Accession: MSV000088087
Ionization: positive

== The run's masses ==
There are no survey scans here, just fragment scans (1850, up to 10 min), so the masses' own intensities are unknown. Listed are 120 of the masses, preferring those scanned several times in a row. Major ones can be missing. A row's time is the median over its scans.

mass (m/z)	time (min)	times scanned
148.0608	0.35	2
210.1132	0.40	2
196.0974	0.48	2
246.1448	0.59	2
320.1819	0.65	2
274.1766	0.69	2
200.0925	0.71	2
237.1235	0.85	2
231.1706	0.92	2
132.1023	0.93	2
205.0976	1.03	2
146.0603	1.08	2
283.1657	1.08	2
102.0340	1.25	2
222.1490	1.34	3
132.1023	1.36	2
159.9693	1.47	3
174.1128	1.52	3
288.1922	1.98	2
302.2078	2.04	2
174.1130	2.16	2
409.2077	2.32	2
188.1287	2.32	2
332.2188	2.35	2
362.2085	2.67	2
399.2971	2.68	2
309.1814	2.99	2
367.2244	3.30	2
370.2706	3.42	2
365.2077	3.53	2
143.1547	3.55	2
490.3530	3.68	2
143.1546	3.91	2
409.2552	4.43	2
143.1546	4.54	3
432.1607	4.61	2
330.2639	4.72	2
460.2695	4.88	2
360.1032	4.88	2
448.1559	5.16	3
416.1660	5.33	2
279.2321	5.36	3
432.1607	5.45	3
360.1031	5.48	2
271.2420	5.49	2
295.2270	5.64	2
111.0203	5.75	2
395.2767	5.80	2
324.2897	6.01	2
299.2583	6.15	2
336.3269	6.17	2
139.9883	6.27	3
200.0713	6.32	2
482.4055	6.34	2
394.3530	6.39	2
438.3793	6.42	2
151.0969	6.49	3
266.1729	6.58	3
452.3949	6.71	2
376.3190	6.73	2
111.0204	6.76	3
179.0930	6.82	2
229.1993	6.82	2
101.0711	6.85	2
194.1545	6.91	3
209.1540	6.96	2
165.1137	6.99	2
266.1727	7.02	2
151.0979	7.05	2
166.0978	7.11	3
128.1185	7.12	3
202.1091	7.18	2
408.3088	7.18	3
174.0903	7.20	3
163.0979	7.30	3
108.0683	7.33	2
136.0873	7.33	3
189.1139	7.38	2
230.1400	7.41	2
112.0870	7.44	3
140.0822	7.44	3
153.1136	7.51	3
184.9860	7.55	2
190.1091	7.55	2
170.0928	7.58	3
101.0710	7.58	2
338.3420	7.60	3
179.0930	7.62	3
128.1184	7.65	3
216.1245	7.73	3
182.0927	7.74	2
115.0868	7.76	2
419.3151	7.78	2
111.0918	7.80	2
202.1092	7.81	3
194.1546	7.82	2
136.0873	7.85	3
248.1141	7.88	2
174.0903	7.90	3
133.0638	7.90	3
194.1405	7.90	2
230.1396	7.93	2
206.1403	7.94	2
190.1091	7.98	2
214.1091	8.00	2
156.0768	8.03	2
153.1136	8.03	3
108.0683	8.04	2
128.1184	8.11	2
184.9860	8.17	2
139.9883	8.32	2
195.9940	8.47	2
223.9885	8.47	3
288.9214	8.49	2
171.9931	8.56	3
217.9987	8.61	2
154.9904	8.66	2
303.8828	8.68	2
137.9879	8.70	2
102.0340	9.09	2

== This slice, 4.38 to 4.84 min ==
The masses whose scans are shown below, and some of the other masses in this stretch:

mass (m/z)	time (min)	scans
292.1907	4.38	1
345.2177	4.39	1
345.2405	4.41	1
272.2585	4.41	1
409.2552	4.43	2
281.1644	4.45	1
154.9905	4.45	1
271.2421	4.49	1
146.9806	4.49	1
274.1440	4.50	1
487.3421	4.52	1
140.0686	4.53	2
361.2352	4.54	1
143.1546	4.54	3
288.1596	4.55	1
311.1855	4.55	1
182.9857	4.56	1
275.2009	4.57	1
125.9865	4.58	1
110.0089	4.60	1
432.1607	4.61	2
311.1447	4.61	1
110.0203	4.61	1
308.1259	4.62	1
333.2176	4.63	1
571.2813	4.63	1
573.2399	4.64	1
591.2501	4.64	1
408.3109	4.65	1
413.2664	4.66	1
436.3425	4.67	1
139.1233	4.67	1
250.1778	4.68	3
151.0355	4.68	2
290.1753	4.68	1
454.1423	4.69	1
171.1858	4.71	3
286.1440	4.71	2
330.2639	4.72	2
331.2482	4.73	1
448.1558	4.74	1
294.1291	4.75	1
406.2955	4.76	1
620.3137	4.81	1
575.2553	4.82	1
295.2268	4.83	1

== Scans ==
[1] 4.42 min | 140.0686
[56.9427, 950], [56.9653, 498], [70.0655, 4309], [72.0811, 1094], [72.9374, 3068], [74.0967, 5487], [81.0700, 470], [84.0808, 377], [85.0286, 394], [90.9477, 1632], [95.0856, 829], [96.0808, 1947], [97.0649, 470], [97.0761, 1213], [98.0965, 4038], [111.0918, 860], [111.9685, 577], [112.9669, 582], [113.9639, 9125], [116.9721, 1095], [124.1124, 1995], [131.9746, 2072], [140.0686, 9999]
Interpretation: By mass alone: 72.0811 C4H10N+, 70.0655 C4H8N+. No confident formula. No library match.

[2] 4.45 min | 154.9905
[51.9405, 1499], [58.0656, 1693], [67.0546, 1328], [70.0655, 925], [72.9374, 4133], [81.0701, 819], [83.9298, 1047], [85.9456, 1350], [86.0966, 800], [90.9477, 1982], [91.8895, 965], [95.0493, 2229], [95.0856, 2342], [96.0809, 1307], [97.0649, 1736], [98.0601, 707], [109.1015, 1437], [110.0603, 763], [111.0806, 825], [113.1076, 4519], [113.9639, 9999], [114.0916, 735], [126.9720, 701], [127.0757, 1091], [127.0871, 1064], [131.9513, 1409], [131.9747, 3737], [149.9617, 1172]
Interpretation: Reads as iron adduct ion (FeC4H7N2O+). Confidence 0.94.

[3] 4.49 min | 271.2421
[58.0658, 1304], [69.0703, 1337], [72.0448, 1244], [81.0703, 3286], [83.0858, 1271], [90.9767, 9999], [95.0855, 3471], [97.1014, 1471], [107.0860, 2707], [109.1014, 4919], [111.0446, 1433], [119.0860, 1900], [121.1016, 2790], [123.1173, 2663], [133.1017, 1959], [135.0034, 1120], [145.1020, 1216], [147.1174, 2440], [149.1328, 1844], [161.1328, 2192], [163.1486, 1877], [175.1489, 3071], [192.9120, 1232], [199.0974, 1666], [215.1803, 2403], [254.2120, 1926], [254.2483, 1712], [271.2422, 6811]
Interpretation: Ion formula C20H31+; adduct and structure open. Confidence 1.00.
Peaks:
69.0703 = C5H9+
81.0703 = C6H9+ loss of C14H22
83.0858 = C6H11+ loss of C14H20
95.0855 = C7H11+ loss of C13H20
97.1014 = C7H13+ loss of C13H18
107.0860 = C8H11+ loss of C12H20
109.1014 = C8H13+ loss of C12H18
119.0860 = C9H11+ loss of C11H20
121.1016 = C9H13+ loss of C11H18
123.1173 = C9H15+ loss of C11H16
133.1017 = C10H13+ loss of C10H18
145.1020 = C11H13+ loss of C9H18
147.1174 = C11H15+ loss of C9H16
149.1328 = C11H17+ loss of C9H14
161.1328 = C12H17+ loss of C8H14
163.1486 = C12H19+ loss of C8H12
175.1489 = C13H19+ loss of C7H12
215.1803 = C16H23+ loss of C4H8
271.2422 = C20H31+ (precursor)

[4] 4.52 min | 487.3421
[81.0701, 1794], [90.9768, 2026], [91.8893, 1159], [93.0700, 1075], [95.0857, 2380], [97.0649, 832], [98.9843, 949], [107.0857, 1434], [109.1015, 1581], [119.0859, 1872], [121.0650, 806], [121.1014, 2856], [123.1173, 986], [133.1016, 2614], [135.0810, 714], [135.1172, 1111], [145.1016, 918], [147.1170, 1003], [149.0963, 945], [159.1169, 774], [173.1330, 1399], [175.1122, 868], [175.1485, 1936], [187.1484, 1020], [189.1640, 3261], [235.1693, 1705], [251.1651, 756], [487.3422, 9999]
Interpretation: Tentatively CC1(C(=O)O)CCC2(C)CCC3(C)C(=CC(=O)C4C5(C)CC(O)C(O)C(C)(C)C5CCC43C)C2C1 or a related isomer (C30H46O5, [M+H]+). Confidence 0.50. Class: Prenol lipids.
Chance of each structure for C30H46O5 [M+H]+:
CC1(C(=O)O)CCC2(C)CCC3(C)C(=CC(=O)C4C5(C)CC(O)C(O)C(C)(C)C5CCC43C)C2C1, p=0.09
24-Hydroxyglycyrrhetic acid, CC1(C(=O)O)CCC2(C)CCC3(C)C(=CC(=O)C4C5(C)CCC(O)C(C)(CO)C5CCC43C)C2C1, p=0.05
CC1(C(=O)O)CCC2(C)CCC3(C)C(=CC(=O)C4C5(C)CCC(O)(O)C(C)(C)C5CCC43C)C2C1, p=0.04
CC1(C(=O)O)CCC2(C)CCC3(C)C(=CC(=O)C4C5(C)CCC(O)C(C)(C)C5C(O)CC43C)C2C1, p=0.03
other, p=0.79
Peaks:
81.0701 = C6H9+
93.0700 = C7H9+
95.0857 = C7H11+
97.0649 = C6H9O+
107.0857 = C8H11+
109.1015 = C8H13+
119.0859 = C9H11+
121.0650 = C8H9O+
121.1014 = C9H13+
123.1173 = C9H15+
133.1016 = C10H13+
135.0810 = C9H11O+
135.1172 = C10H15+
145.1016 = C11H13+
147.1170 = C11H15+
149.0963 = C10H13O+
159.1169 = C12H15+
173.1330 = C13H17+
175.1122 = C12H15O+
175.1485 = C13H19+
187.1484 = C14H19+
189.1640 = C14H21+
235.1693 = C15H23O2+
251.1651 = C15H23O3+
487.3422 = C30H47O5+ (precursor)

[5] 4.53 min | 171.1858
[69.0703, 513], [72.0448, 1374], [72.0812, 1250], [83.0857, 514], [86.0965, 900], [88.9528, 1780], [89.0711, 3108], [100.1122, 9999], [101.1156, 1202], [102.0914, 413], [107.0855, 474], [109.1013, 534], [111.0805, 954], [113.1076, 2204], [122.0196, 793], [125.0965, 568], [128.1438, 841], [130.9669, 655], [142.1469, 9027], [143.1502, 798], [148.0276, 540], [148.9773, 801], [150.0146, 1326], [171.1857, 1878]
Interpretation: Likely formula C10H22N2 ([M+H]+, ion C10H23N2+). Confidence 0.83.
Peaks:
69.0703 = C5H9+ loss of C5H14N2
72.0812 = C4H10N+ loss of C6H13N
83.0857 = C6H11+ loss of C4H12N2
86.0965 = C5H12N+ loss of C5H11N
100.1122 = C6H14N+ loss of C4H9N
113.1076 = C6H13N2+ loss of C4H10
128.1438 = C8H18N+ loss of C2H5N
171.1857 = C10H23N2+ (precursor)

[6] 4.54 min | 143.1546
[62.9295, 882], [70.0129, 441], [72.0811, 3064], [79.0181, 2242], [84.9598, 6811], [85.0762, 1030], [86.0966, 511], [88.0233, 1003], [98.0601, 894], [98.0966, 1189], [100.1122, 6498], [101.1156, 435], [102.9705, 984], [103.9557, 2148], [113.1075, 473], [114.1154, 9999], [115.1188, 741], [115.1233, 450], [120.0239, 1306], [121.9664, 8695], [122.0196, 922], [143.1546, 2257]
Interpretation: Likely formula C8H18N2 ([M+H]+, ion C8H19N2+).

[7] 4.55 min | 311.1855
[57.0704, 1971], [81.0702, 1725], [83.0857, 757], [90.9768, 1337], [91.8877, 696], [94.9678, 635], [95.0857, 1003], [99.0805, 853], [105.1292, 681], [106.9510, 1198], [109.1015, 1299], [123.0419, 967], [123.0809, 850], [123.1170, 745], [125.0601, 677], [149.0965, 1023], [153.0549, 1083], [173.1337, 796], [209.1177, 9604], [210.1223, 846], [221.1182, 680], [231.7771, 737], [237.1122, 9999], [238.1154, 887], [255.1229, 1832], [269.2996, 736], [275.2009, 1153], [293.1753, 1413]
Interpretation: Ion formula probably C17H27O5+. Confidence 0.88.
Peaks:
57.0704 = C4H9+
81.0702 = C6H9+
83.0857 = C6H11+
95.0857 = C7H11+
99.0805 = C6H11O+
109.1015 = C8H13+
123.0809 = C8H11O+ loss of C9H16O4
123.1170 = C9H15+ loss of C8H12O5
125.0601 = C7H9O2+ loss of C10H18O3
149.0965 = C10H13O+ loss of C7H14O4
153.0549 = C8H9O3+ loss of C9H18O2
173.1337 = C13H17+ loss of C4H10O5
209.1177 = C12H17O3+ loss of C5H10O2
221.1182 = C13H17O3+ loss of C4H10O2
237.1122 = C13H17O4+ loss of C4H10O
255.1229 = C13H19O5+ loss of C4H8
293.1753 = C17H25O4+ loss of H2O

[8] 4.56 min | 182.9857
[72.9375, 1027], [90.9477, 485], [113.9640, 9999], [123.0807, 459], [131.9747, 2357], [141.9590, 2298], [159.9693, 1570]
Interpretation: Likely inorganic or metal-containing ion. Confidence 0.80.

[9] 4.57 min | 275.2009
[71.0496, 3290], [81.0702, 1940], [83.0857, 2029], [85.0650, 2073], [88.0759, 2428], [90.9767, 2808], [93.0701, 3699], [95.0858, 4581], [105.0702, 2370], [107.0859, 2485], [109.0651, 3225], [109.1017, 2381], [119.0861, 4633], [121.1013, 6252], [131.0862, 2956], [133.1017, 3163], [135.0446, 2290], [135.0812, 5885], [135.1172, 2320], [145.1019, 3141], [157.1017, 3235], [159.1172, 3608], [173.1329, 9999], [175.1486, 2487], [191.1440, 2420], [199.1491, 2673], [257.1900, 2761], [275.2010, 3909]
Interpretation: Ion formula C18H27O2+; adduct and structure open. Confidence 1.00.
Peaks:
71.0496 = C4H7O+
81.0702 = C6H9+ loss of C12H18O2
83.0857 = C6H11+ loss of C12H16O2
85.0650 = C5H9O+ loss of C13H18O
93.0701 = C7H9+ loss of C11H18O2
95.0858 = C7H11+ loss of C11H16O2
105.0702 = C8H9+ loss of C10H18O2
107.0859 = C8H11+ loss of C10H16O2
109.0651 = C7H9O+ loss of C11H18O
109.1017 = C8H13+ loss of C10H14O2
119.0861 = C9H11+ loss of C9H16O2
121.1013 = C9H13+ loss of C9H14O2
131.0862 = C10H11+ loss of C8H16O2
133.1017 = C10H13+ loss of C8H14O2
135.0446 = C8H7O2+ loss of C10H20
135.0812 = C9H11O+ loss of C9H16O
135.1172 = C10H15+ loss of C8H12O2
145.1019 = C11H13+ loss of C7H14O2
157.1017 = C12H13+ loss of C6H14O2
159.1172 = C12H15+ loss of C6H12O2
173.1329 = C13H17+ loss of C5H10O2
175.1486 = C13H19+ loss of C5H8O2
191.1440 = C13H19O+ loss of C5H8O
199.1491 = C15H19+ loss of C3H8O2
257.1900 = C18H25O+ loss of H2O
275.2010 = C18H27O2+ (precursor)

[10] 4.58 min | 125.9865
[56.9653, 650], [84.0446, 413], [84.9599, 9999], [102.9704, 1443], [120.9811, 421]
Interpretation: Reads as calcium adduct ion (CaC3H4NO2+). Confidence 0.65.

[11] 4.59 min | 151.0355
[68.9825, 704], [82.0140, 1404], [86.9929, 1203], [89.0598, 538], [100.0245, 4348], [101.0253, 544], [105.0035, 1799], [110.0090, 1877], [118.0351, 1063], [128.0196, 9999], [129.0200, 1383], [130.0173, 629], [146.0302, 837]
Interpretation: Reads as magnesium adduct ion (MgC5H7N2O2+). Confidence 0.79.

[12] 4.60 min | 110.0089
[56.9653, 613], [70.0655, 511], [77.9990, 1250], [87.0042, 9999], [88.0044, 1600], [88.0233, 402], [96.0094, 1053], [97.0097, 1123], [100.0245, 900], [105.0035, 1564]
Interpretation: Reads as magnesium adduct ion (MgC3H4NO2+). Confidence 0.94.

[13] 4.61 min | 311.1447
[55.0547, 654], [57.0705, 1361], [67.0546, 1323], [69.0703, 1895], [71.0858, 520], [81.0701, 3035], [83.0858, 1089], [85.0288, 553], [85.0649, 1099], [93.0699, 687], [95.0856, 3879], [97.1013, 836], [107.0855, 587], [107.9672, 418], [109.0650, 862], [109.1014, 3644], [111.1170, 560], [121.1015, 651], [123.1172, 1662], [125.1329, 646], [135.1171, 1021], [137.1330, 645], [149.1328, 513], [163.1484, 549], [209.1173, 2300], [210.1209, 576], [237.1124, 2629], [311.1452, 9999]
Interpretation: By mass alone: 163.1484 C12H19+, 149.1328 C11H17+, 137.1330 C10H17+, 135.1171 C10H15+, 125.1329 C9H17+, 123.1172 C9H15+, 121.1015 C9H13+, 111.1170 C8H15+, 109.1014 C8H13+, 109.0650 C7H9O+, 107.0855 C8H11+, 97.1013 C7H13+, 95.0856 C7H11+, 93.0699 C7H9+, 85.0649 C5H9O+, 85.0288 C4H5O2+, 83.0858 C6H11+, 81.0701 C6H9+, 71.0858 C5H11+, 69.0703 C5H9+, 67.0546 C5H7+, 57.0705 C4H9+, 55.0547 C4H7+. Candidate ion formulas, none certain: C11H23N2O8+, score 0.24. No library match.

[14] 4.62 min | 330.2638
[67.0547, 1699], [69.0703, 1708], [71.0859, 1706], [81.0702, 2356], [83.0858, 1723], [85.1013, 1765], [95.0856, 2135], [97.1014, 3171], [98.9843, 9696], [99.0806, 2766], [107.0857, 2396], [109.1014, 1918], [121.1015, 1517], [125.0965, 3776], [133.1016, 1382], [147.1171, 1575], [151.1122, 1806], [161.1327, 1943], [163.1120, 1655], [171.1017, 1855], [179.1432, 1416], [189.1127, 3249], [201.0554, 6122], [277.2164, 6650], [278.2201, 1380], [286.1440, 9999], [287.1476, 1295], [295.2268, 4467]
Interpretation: Likely formula C18H32O4 ([M+NH4]+, ion C18H36NO4+). A better scan would help confirm this. Confidence 0.78.
Peaks:
67.0547 = C5H7+
69.0703 = C5H9+
71.0859 = C5H11+
81.0702 = C6H9+
83.0858 = C6H11+
85.1013 = C6H13+
95.0856 = C7H11+
97.1014 = C7H13+
99.0806 = C6H11O+
107.0857 = C8H11+
109.1014 = C8H13+
121.1015 = C9H13+
125.0965 = C8H13O+
133.1016 = C10H13+
147.1171 = C11H15+
151.1122 = C10H15O+
161.1327 = C12H17+
163.1120 = C11H15O+
171.1017 = C9H15O3+ loss of C9H21NO
179.1432 = C12H19O+
189.1127 = C9H17O4+ loss of C9H19N
277.2164 = C18H29O2+ loss of 2 H2O + NH3
295.2268 = C18H31O3+ loss of H2O + NH3

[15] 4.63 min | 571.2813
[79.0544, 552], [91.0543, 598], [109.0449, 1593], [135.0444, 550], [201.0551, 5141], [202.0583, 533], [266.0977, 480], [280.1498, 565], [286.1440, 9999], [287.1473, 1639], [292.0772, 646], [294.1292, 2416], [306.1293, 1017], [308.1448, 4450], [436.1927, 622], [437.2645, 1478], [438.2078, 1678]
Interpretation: Ion formula C34H39N2O6+; adduct and structure open. Confidence 0.92.
Peaks:
79.0544 = C6H7+
91.0543 = C7H7+
135.0444 = C8H7O2+
201.0551 = C12H9O3+
266.0977 = C20H12N+
286.1440 = C17H20NO3+
294.1292 = C22H16N+
306.1293 = C23H16N+
308.1448 = C23H18N+
436.1927 = C29H26NO3+ loss of C5H13NO3
438.2078 = C29H28NO3+ loss of C5H11NO3

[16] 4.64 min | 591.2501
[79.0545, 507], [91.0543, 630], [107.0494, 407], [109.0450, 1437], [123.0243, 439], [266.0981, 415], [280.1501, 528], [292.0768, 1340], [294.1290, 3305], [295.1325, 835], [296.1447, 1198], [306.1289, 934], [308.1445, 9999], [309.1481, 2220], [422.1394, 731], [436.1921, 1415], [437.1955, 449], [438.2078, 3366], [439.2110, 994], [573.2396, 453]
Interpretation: Likely formula C33H35FN2O7 ([M+H]+, ion C33H36FN2O7+). Confidence 0.96.
Peaks:
79.0545 = C6H7+
91.0543 = C7H7+
107.0494 = C7H7O+
109.0450 = C7H6F+
123.0243 = C7H4FO+
266.0981 = C17H13FNO+
280.1501 = C19H19FN+
422.1394 = C24H21FNO5+ loss of C9H15NO2
573.2396 = C33H34FN2O6+ loss of H2O

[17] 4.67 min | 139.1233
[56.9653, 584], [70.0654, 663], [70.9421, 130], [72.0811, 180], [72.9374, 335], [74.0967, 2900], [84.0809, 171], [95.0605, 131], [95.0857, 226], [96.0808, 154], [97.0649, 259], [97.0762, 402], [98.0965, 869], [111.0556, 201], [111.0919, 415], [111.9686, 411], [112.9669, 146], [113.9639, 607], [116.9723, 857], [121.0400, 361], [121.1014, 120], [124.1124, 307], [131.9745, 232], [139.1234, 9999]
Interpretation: Ion formula probably C8H15N2+. This spectrum alone may not be enough to confirm it. Confidence 0.73.
Peaks:
70.0654 = C4H8N+ loss of C4H7N
72.0811 = C4H10N+ loss of C4H5N
74.0967 = C4H12N+ loss of C4H3N
84.0809 = C5H10N+ loss of C3H5N
95.0605 = C5H7N2+ loss of C3H8
95.0857 = C7H11+ loss of CH4N2
96.0808 = C6H10N+ loss of C2H5N
97.0762 = C5H9N2+ loss of C3H6
98.0965 = C6H12N+ loss of C2H3N
111.0919 = C6H11N2+ loss of C2H4
139.1234 = C8H15N2+ (precursor)

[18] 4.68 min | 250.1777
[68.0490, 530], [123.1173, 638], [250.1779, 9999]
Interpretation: Tentatively 13-aminotridec-8-enoic acid, NCCCCC=CCCCCCCC(=O)O or a related isomer (C13H25NO2, [M+Na]+). Confidence 0.61. Class: Fatty Acyls. This ion alone may not settle the call.
Peaks:
68.0490 = C4H6N+ loss of C9H19NaO2
123.1173 = C9H15+ loss of C4H10NNaO2
250.1779 = C13H25NNaO2+ (precursor)

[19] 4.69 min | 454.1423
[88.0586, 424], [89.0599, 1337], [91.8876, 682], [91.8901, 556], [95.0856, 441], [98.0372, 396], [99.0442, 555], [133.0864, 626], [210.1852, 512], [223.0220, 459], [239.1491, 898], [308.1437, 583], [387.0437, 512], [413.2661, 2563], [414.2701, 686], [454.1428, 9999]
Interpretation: Ion formula probably C26H22FNNaO4+. This ion alone may not settle the call.

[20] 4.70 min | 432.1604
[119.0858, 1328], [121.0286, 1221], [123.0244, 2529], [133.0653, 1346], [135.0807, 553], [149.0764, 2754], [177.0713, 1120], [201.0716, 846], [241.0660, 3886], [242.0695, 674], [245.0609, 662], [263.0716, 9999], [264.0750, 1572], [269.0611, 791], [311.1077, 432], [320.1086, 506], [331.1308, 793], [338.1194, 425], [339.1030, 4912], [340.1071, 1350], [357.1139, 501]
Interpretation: Ion formula probably C26H23FNO4+. Confidence 0.59.
Peaks:
119.0858 = C9H11+
121.0286 = C7H5O2+
123.0244 = C7H4FO+
135.0807 = C9H11O+
149.0764 = C10H10F+
177.0713 = C11H10FO+
201.0716 = C13H10FO+
338.1194 = C20H17FNO3+ loss of C6H6O
357.1139 = C23H17O4+ loss of C3H6FN

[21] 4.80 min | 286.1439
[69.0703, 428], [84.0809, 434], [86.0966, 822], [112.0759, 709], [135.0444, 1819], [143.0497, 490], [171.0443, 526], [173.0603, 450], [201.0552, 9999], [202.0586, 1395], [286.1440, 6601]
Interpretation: Piperine, C17H19NO3, [M+H]+, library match (level 2). SMILES O=C(C=CC=Cc1ccc2c(c1)OCO2)N1CCCCC1.
Peaks:
69.0703 = C5H9+
84.0809 = C5H10N+ tetrahydropyridinium (piperidine type)
86.0966 = C5H12N+ from *N1CCCCC1
112.0759 = C6H10NO+ from *C(=O)N1CCCCC1
135.0444 = C8H7O2+ loss of C9H13NO
143.0497 = C10H7O+ loss of C7H13NO2
171.0443 = C11H7O2+ loss of C6H13NO
173.0603 = C11H9O2+ from *C=CC=Cc1ccc2c(c1)OCO2
201.0552 = C12H9O3+ from *C(=O)C=CC=Cc1ccc2c(c1)OCO2
286.1440 = C17H20NO3+ (precursor)

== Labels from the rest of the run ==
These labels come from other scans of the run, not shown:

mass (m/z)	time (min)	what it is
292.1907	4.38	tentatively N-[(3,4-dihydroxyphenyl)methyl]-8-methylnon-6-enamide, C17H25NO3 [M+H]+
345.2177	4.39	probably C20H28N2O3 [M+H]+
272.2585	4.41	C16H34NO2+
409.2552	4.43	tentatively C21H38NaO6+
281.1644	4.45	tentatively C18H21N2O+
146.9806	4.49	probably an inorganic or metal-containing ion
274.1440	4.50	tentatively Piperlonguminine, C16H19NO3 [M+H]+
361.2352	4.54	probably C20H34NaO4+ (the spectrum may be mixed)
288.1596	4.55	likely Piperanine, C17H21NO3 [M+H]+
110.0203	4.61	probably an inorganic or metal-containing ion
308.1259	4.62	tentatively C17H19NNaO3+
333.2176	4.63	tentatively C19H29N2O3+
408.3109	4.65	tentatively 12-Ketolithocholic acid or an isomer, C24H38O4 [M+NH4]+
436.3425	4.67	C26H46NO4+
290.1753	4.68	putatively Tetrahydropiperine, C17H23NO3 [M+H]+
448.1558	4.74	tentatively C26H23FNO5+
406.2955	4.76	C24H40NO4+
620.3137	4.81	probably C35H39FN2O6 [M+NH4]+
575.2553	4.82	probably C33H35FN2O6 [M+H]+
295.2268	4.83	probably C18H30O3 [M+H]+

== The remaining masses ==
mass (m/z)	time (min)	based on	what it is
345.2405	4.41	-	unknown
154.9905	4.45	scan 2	probably an iron adduct ion
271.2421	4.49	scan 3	C20H31+
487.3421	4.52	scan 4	tentatively CC1(C(=O)O)CCC2(C)CCC3(C)C(=CC(=O)C4C5(C)CC(O)C(O)C(C)(C)C5CCC43C)C2C1 or an isomer, C30H46O5 [M+H]+
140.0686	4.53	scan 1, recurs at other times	unknown (perhaps background, or a peak's tail)
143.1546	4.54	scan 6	probably C8H18N2 [M+H]+
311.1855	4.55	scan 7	tentatively C17H27O5+
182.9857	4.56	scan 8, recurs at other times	probably an inorganic or metal-containing ion (perhaps background, or a peak's tail)
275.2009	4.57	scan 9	C18H27O2+
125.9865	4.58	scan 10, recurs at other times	probably a calcium adduct ion (perhaps background, or a peak's tail)
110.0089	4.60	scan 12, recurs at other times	probably a magnesium adduct ion (perhaps background, or a peak's tail)
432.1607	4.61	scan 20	tentatively C26H23FNO4+
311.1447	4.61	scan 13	unknown
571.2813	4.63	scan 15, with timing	probably [2M+H]+ of the molecule that gives 286.1440 (putatively Piperine)
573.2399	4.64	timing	probably [M+H-H2O]+ of the molecule that gives 591.2501 (C33H35FN2O7)
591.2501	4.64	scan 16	probably C33H35FN2O7 [M+H]+
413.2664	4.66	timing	probably [M+Na]+ of the molecule that gives 408.3109 (tentatively 12-Ketolithocholic acid or an isomer)
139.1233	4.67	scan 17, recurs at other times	tentatively C8H15N2+ (perhaps background, or a peak's tail)
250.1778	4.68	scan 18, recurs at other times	tentatively 13-aminotridec-8-enoic acid or an isomer, C13H25NO2 [M+Na]+ (perhaps background, or a peak's tail)
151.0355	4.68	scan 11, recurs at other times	probably a magnesium adduct ion (perhaps background, or a peak's tail)
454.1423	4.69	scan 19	tentatively C26H22FNNaO4+
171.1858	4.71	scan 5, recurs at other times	probably C10H22N2 [M+H]+ (perhaps background, or a peak's tail)
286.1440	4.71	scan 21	putatively Piperine, C17H19NO3 [M+H]+
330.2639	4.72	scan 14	probably C18H32O4 [M+NH4]+
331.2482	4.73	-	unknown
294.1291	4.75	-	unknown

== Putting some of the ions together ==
- At 4.64 min, 2 masses probably come from one molecule, C33H35FN2O7: 591.2501 [M+H]+ and 573.2399 [M+H-H2O]+.
- At 4.65 min, 2 masses probably come from one molecule, tentatively 12-Ketolithocholic acid or an isomer (C24H38O4): 408.3109 [M+NH4]+ and 413.2664 [M+Na]+.
- At 4.71 min, 2 masses probably come from one molecule, putatively Piperine (C17H19NO3): 286.1440 [M+H]+ and 571.2813 [2M+H]+.